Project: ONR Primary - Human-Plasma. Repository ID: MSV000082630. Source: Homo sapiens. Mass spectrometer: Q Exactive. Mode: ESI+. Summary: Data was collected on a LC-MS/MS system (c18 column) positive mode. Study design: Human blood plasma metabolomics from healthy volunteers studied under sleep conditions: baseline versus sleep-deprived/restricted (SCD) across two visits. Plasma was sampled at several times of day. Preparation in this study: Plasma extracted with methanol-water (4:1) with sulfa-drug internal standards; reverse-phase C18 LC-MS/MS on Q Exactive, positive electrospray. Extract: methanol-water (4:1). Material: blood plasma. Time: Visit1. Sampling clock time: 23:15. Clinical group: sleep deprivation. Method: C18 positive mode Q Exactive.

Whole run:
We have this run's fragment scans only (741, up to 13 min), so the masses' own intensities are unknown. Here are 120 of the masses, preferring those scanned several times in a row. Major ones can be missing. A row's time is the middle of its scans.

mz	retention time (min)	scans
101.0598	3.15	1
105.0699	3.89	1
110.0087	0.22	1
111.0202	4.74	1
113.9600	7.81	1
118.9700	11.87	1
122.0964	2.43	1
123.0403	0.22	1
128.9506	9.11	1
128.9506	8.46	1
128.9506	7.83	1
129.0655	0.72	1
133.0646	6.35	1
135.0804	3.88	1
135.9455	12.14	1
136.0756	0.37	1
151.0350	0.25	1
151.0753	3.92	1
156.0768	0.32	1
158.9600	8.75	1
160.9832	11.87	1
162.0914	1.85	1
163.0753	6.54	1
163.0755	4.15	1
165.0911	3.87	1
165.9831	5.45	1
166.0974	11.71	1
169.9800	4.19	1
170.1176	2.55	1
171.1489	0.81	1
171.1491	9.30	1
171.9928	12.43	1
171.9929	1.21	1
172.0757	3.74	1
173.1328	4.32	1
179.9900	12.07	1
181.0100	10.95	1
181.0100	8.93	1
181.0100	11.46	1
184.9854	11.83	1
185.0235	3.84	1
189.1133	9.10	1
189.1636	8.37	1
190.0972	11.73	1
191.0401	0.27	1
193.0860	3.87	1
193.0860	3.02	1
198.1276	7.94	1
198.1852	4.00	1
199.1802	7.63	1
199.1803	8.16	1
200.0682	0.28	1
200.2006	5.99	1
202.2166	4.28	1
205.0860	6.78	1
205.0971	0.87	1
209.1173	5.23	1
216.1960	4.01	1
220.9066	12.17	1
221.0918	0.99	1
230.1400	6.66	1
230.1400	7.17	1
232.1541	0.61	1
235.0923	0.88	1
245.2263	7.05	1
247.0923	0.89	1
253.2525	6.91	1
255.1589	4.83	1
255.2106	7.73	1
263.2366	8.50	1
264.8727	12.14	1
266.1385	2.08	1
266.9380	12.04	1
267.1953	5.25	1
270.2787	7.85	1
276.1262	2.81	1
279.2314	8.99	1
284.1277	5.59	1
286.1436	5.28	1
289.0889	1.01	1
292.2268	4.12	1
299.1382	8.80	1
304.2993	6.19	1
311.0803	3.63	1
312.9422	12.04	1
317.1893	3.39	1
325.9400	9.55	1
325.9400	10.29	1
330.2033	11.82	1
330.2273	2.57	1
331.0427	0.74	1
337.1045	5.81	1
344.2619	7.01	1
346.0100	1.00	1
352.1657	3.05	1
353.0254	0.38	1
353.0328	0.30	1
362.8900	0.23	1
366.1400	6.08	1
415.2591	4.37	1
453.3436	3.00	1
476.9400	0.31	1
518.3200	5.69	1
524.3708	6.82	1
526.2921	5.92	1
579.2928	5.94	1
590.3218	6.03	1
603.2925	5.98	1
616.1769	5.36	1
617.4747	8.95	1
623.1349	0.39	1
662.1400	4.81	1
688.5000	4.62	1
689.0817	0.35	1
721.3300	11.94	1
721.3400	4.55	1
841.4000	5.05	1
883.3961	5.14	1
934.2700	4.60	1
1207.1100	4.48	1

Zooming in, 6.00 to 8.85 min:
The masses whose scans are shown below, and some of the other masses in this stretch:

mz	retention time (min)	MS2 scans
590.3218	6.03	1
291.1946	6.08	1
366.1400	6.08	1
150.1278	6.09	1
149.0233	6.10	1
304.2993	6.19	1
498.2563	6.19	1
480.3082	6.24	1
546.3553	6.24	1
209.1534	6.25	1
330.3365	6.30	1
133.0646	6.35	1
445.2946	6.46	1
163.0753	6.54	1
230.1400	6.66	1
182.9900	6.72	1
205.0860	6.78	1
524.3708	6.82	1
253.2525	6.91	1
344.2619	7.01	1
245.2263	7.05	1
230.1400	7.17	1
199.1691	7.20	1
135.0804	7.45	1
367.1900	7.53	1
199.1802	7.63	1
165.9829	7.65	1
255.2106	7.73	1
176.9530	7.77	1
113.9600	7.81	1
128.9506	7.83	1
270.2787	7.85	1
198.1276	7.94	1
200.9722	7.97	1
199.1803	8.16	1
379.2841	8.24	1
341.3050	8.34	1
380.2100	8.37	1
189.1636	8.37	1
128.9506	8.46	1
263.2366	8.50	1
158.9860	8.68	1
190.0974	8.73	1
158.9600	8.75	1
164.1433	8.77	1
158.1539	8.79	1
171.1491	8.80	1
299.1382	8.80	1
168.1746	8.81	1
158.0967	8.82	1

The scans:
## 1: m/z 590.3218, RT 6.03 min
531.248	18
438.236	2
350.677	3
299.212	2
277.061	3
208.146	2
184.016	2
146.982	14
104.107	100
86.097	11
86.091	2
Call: Tentatively the lipid LPC 22:6 (C30H50NO7P, [M+Na]+).
Assigned peaks: 86.097: C5H12N+ | 104.107: C5H14NO+ | 146.982: C2H5NaO4P+ | 531.248: C27H41NaO7P+ (loss of C3H9N)

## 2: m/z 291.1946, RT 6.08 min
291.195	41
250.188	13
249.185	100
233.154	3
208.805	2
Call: Composition C18H27O3+; not identified further.
Assigned peaks: 249.185: C16H25O2+ (loss of C2H2O) | 291.195: C18H27O3+ precursor

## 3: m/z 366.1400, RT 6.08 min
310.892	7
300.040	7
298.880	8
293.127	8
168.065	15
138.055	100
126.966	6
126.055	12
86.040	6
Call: [M+H-H2O]+ of C14H25NO11; a weak lead is Gal.beta.1-4GlcNAc, CC(=O)NC1C(O)OC(CO)C(OC2OC(CO)C(O)C(O)C2O)C1O or something close to it. Class: Organooxygen compounds.
Assigned peaks: 126.055: C6H8NO2+ | 138.055: C7H8NO2+ | 168.065: C8H10NO3+ (loss of C6H14O7)

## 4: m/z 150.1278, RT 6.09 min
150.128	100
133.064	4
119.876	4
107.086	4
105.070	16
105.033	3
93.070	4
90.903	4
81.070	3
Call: Composition C10H16N+; not identified further.
Assigned peaks: 81.070: C6H9+ (loss of C4H7N) | 93.070: C7H9+ (loss of C3H7N) | 105.070: C8H9+ (loss of C2H7N) | 107.086: C8H11+ (loss of C2H5N) | 150.128: C10H16N+ precursor

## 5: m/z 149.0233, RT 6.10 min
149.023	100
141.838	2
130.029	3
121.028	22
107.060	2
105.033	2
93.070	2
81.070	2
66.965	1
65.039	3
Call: Composition C8H5O3+; not identified further.
Assigned peaks: 65.039: C5H5+ (loss of C3O3) | 105.033: C7H5O+ (loss of CO2) | 121.028: C7H5O2+ (loss of CO) | 149.023: C8H5O3+ precursor

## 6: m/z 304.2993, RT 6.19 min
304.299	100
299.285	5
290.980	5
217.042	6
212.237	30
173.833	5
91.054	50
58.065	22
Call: Benzododecinium, CCCCCCCCCCCC[N+](C)(C)Cc1ccccc1 or a close isomer (C21H38N, [M]+). Class: Benzene and substituted derivatives.
Assigned peaks: 58.065: C3H8N+ | 91.054: C7H7+ | 212.237: C14H30N+ (loss of C7H8) | 304.299: C21H38N+ precursor

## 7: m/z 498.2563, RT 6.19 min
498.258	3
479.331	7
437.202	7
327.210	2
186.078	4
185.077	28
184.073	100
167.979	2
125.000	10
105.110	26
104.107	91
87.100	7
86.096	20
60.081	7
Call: Small ions: 104.107 C5H14NO+, 86.096 C5H12N+, 60.081 C3H10N+. Often a marker: 104.107 (choline); isomers are possible.

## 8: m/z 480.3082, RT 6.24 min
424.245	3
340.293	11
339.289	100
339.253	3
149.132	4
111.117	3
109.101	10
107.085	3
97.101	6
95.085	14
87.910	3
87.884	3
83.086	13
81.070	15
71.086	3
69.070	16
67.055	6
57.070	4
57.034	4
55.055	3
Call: Fragments are those of a lysophosphatidylethanolamine. Mass fits LPE 18:1, C23H46NO7P, as [M+H]+.
Assigned peaks: 57.034: C3H5O+ | 57.070: C4H9+ | 67.055: C5H7+ | 69.070: C5H9+ | 81.070: C6H9+ | 83.086: C6H11+ | 95.085: C7H11+ | 97.101: C7H13+ | 109.101: C8H13+ | 339.289: C21H39O3+ (loss of C2H8NO4P)

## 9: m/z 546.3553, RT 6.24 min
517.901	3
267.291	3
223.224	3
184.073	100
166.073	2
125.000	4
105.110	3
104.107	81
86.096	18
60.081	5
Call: [M+H]+ of LPC 20:3, C28H52NO7P (rule-based lipid annotation).
Assigned peaks: 60.081: C3H10N+ | 86.096: C5H12N+ | 104.107: C5H14NO+ | 184.073: C5H15NO4P+

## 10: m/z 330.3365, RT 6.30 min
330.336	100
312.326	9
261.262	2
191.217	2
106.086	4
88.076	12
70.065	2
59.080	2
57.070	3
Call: Composition C20H44NO2+; not identified further.
Assigned peaks: 57.070: C4H9+ | 312.326: C20H42NO+ (loss of H2O) | 330.336: C20H44NO2+ precursor

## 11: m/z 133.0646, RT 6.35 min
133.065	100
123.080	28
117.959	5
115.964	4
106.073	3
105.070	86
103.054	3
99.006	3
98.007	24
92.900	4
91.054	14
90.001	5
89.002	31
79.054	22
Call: Composition C9H9O+; not identified further. Class: Benzene and substituted derivatives.
Assigned peaks: 79.054: C6H7+ (loss of C3H2O) | 91.054: C7H7+ (loss of C2H2O) | 105.070: C8H9+ (loss of CO) | 133.065: C9H9O+ precursor

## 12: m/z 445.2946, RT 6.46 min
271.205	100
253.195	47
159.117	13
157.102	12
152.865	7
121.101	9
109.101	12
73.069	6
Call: Ion C27H41O5+, likely [M+H]+ of C27H40O5; structure open. Class: Steroids and steroid derivatives.
Assigned peaks: 109.101: C8H13+ | 121.101: C9H13+ | 157.102: C12H13+ | 159.117: C12H15+ | 253.195: C19H25+ (loss of C8H16O5) | 271.205: C19H27O+ (loss of C8H14O4)

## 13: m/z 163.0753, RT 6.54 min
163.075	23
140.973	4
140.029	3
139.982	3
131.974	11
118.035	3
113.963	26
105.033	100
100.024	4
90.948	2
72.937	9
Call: Composition C10H11O2+; not identified further.
Assigned peaks: 105.033: C7H5O+ (loss of C3H6O) | 163.075: C10H11O2+ precursor

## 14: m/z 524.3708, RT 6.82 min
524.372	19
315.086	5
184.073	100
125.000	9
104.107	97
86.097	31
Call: Lipid: LPC 18:0 (C26H54NO7P, [M+H]+).
Assigned peaks: 86.097: C5H12N+ | 104.107: C5H14NO+ | 125.000: C2H6O4P+ | 184.073: C5H15NO4P+ | 524.372: C26H55NO7P+ precursor

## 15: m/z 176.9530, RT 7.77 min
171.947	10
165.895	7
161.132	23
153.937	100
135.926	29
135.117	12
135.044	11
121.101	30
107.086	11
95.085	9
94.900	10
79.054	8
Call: Reads as inorganic or metal-containing ion.

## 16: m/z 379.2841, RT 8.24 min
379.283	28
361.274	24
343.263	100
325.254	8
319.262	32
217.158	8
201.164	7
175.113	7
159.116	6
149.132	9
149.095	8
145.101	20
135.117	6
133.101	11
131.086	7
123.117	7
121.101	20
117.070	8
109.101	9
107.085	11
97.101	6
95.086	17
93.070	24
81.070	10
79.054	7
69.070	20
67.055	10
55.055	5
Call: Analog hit: cholic acid | CC(CCC(=O)O)C1CCC2C3C(O)CC4CC(O)CCC4(C)C3CC(O)C12C | [M+H-H2O]+ | delta -12.0000 | -C. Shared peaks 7, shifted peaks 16. That gives C23H39O4+. The scaffold is a hypothesis.
Assigned peaks: 55.055: C4H7+ | 67.055: C5H7+ | 69.070: C5H9+ | 79.054: C6H7+ | 81.070: C6H9+ | 93.070: C7H9+ | 95.086: C7H11+ | 97.101: C7H13+ | 107.085: C8H11+ | 109.101: C8H13+ | 117.070: C9H9+ | 121.101: C9H13+ | 123.117: C9H15+ | 131.086: C10H11+ | 133.101: C10H13+ | 135.117: C10H15+ | 145.101: C11H13+ | 149.132: C11H17+ | 159.116: C12H15+ | 201.164: C15H21+ (loss of C8H18O4) | 343.263: C23H35O2+ (loss of 2 H2O) | 361.274: C23H37O3+ (loss of H2O) | 379.283: C23H39O4+ precursor

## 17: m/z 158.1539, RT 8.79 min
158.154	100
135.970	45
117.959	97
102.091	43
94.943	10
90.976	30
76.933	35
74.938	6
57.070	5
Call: Ion C9H20NO+, likely [M+H]+ of C9H19NO; structure open.

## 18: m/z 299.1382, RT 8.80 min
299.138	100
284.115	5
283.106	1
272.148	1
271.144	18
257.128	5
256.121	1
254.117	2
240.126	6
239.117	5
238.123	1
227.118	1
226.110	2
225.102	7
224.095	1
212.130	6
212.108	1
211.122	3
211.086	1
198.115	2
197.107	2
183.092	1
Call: Ion formula probably C17H19N2O3+. This scan alone may not settle the call.
Assigned peaks: 183.092: C12H11N2+ (loss of C5H8O3) | 197.107: C13H13N2+ (loss of C4H6O3) | 198.115: C13H14N2+• | 211.086: C13H11N2O+ (loss of C4H8O2) | 211.122: C14H15N2+ (loss of C3H4O3) | 212.130: C14H16N2+• | 225.102: C14H13N2O+ (loss of C3H6O2) | 226.110: C14H14N2O+• | 238.123: C16H16NO+ (loss of CH3NO2) | 239.117: C15H15N2O+ (loss of C2H4O2) | 240.126: C15H16N2O+• | 254.117: C16H16NO2+ (loss of CH3NO) | 257.128: C15H17N2O2+ (loss of C2H2O) | 271.144: C16H19N2O2+ (loss of CO) | 284.115: C16H16N2O3+• | 299.138: C17H19N2O3+ precursor

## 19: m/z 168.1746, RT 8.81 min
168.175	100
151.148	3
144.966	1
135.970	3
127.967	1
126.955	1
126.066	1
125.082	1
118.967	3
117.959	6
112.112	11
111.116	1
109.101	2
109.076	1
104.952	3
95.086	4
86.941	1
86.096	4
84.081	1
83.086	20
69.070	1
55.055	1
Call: Composition C11H22N+; not identified further.
Assigned peaks: 55.055: C4H7+ (loss of C7H15N) | 69.070: C5H9+ (loss of C6H13N) | 83.086: C6H11+ (loss of C5H11N) | 84.081: C5H10N+ (loss of C6H12) | 86.096: C5H12N+ (loss of C6H10) | 95.086: C7H11+ (loss of C4H11N) | 109.101: C8H13+ (loss of C3H9N) | 112.112: C7H14N+ (loss of C4H8) | 151.148: C11H19+ (loss of NH3) | 168.175: C11H22N+ precursor

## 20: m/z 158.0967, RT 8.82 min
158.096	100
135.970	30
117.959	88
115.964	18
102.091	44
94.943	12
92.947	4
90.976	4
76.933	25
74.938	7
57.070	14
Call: Reads as inorganic or metal-containing ion.

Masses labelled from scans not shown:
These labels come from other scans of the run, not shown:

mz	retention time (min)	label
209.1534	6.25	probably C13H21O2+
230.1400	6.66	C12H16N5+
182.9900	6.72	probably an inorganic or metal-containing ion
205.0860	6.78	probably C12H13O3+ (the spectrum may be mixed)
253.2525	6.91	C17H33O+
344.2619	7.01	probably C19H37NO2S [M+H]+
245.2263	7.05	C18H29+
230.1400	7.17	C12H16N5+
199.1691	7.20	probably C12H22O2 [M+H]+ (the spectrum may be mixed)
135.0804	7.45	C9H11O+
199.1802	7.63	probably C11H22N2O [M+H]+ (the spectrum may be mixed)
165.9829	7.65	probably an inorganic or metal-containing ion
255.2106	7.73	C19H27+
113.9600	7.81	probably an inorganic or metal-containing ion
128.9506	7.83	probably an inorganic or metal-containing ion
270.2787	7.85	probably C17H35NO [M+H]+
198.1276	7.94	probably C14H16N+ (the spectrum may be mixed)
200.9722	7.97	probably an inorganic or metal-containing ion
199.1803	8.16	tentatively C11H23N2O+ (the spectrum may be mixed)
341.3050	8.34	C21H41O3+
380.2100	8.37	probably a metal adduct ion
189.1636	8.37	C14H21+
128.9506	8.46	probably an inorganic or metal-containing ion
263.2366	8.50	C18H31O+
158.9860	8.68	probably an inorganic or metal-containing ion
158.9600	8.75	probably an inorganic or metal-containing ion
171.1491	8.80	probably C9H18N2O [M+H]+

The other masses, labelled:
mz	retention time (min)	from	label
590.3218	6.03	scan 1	tentatively LPC 22:6, C30H50NO7P [M+Na]+
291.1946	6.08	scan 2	C18H27O3+
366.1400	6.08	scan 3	tentatively Gal.beta.1-4GlcNAc or an isomer, C14H25NO11 [M+H-H2O]+
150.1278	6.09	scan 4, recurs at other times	C10H16N+ (perhaps background, or a peak's tail)
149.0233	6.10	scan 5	C8H5O3+
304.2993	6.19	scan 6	Benzododecinium or an isomer, C21H38N [M]+, usually a lab contaminant
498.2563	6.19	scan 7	not assigned
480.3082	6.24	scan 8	LPE 18:1, C23H46NO7P [M+H]+
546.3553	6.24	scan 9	LPC 20:3, C28H52NO7P [M+H]+
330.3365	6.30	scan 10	C20H44NO2+
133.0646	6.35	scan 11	C9H9O+
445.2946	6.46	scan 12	probably C27H40O5 [M+H]+
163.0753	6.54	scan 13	C10H11O2+
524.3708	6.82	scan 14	LPC 18:0, C26H54NO7P [M+H]+
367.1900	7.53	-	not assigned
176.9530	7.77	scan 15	probably an inorganic or metal-containing ion
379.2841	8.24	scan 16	C23H39O4+
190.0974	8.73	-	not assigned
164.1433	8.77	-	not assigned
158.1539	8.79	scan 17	probably C9H19NO [M+H]+
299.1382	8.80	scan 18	tentatively C17H19N2O3+
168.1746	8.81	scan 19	C11H22N+
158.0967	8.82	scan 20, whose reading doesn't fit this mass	not assigned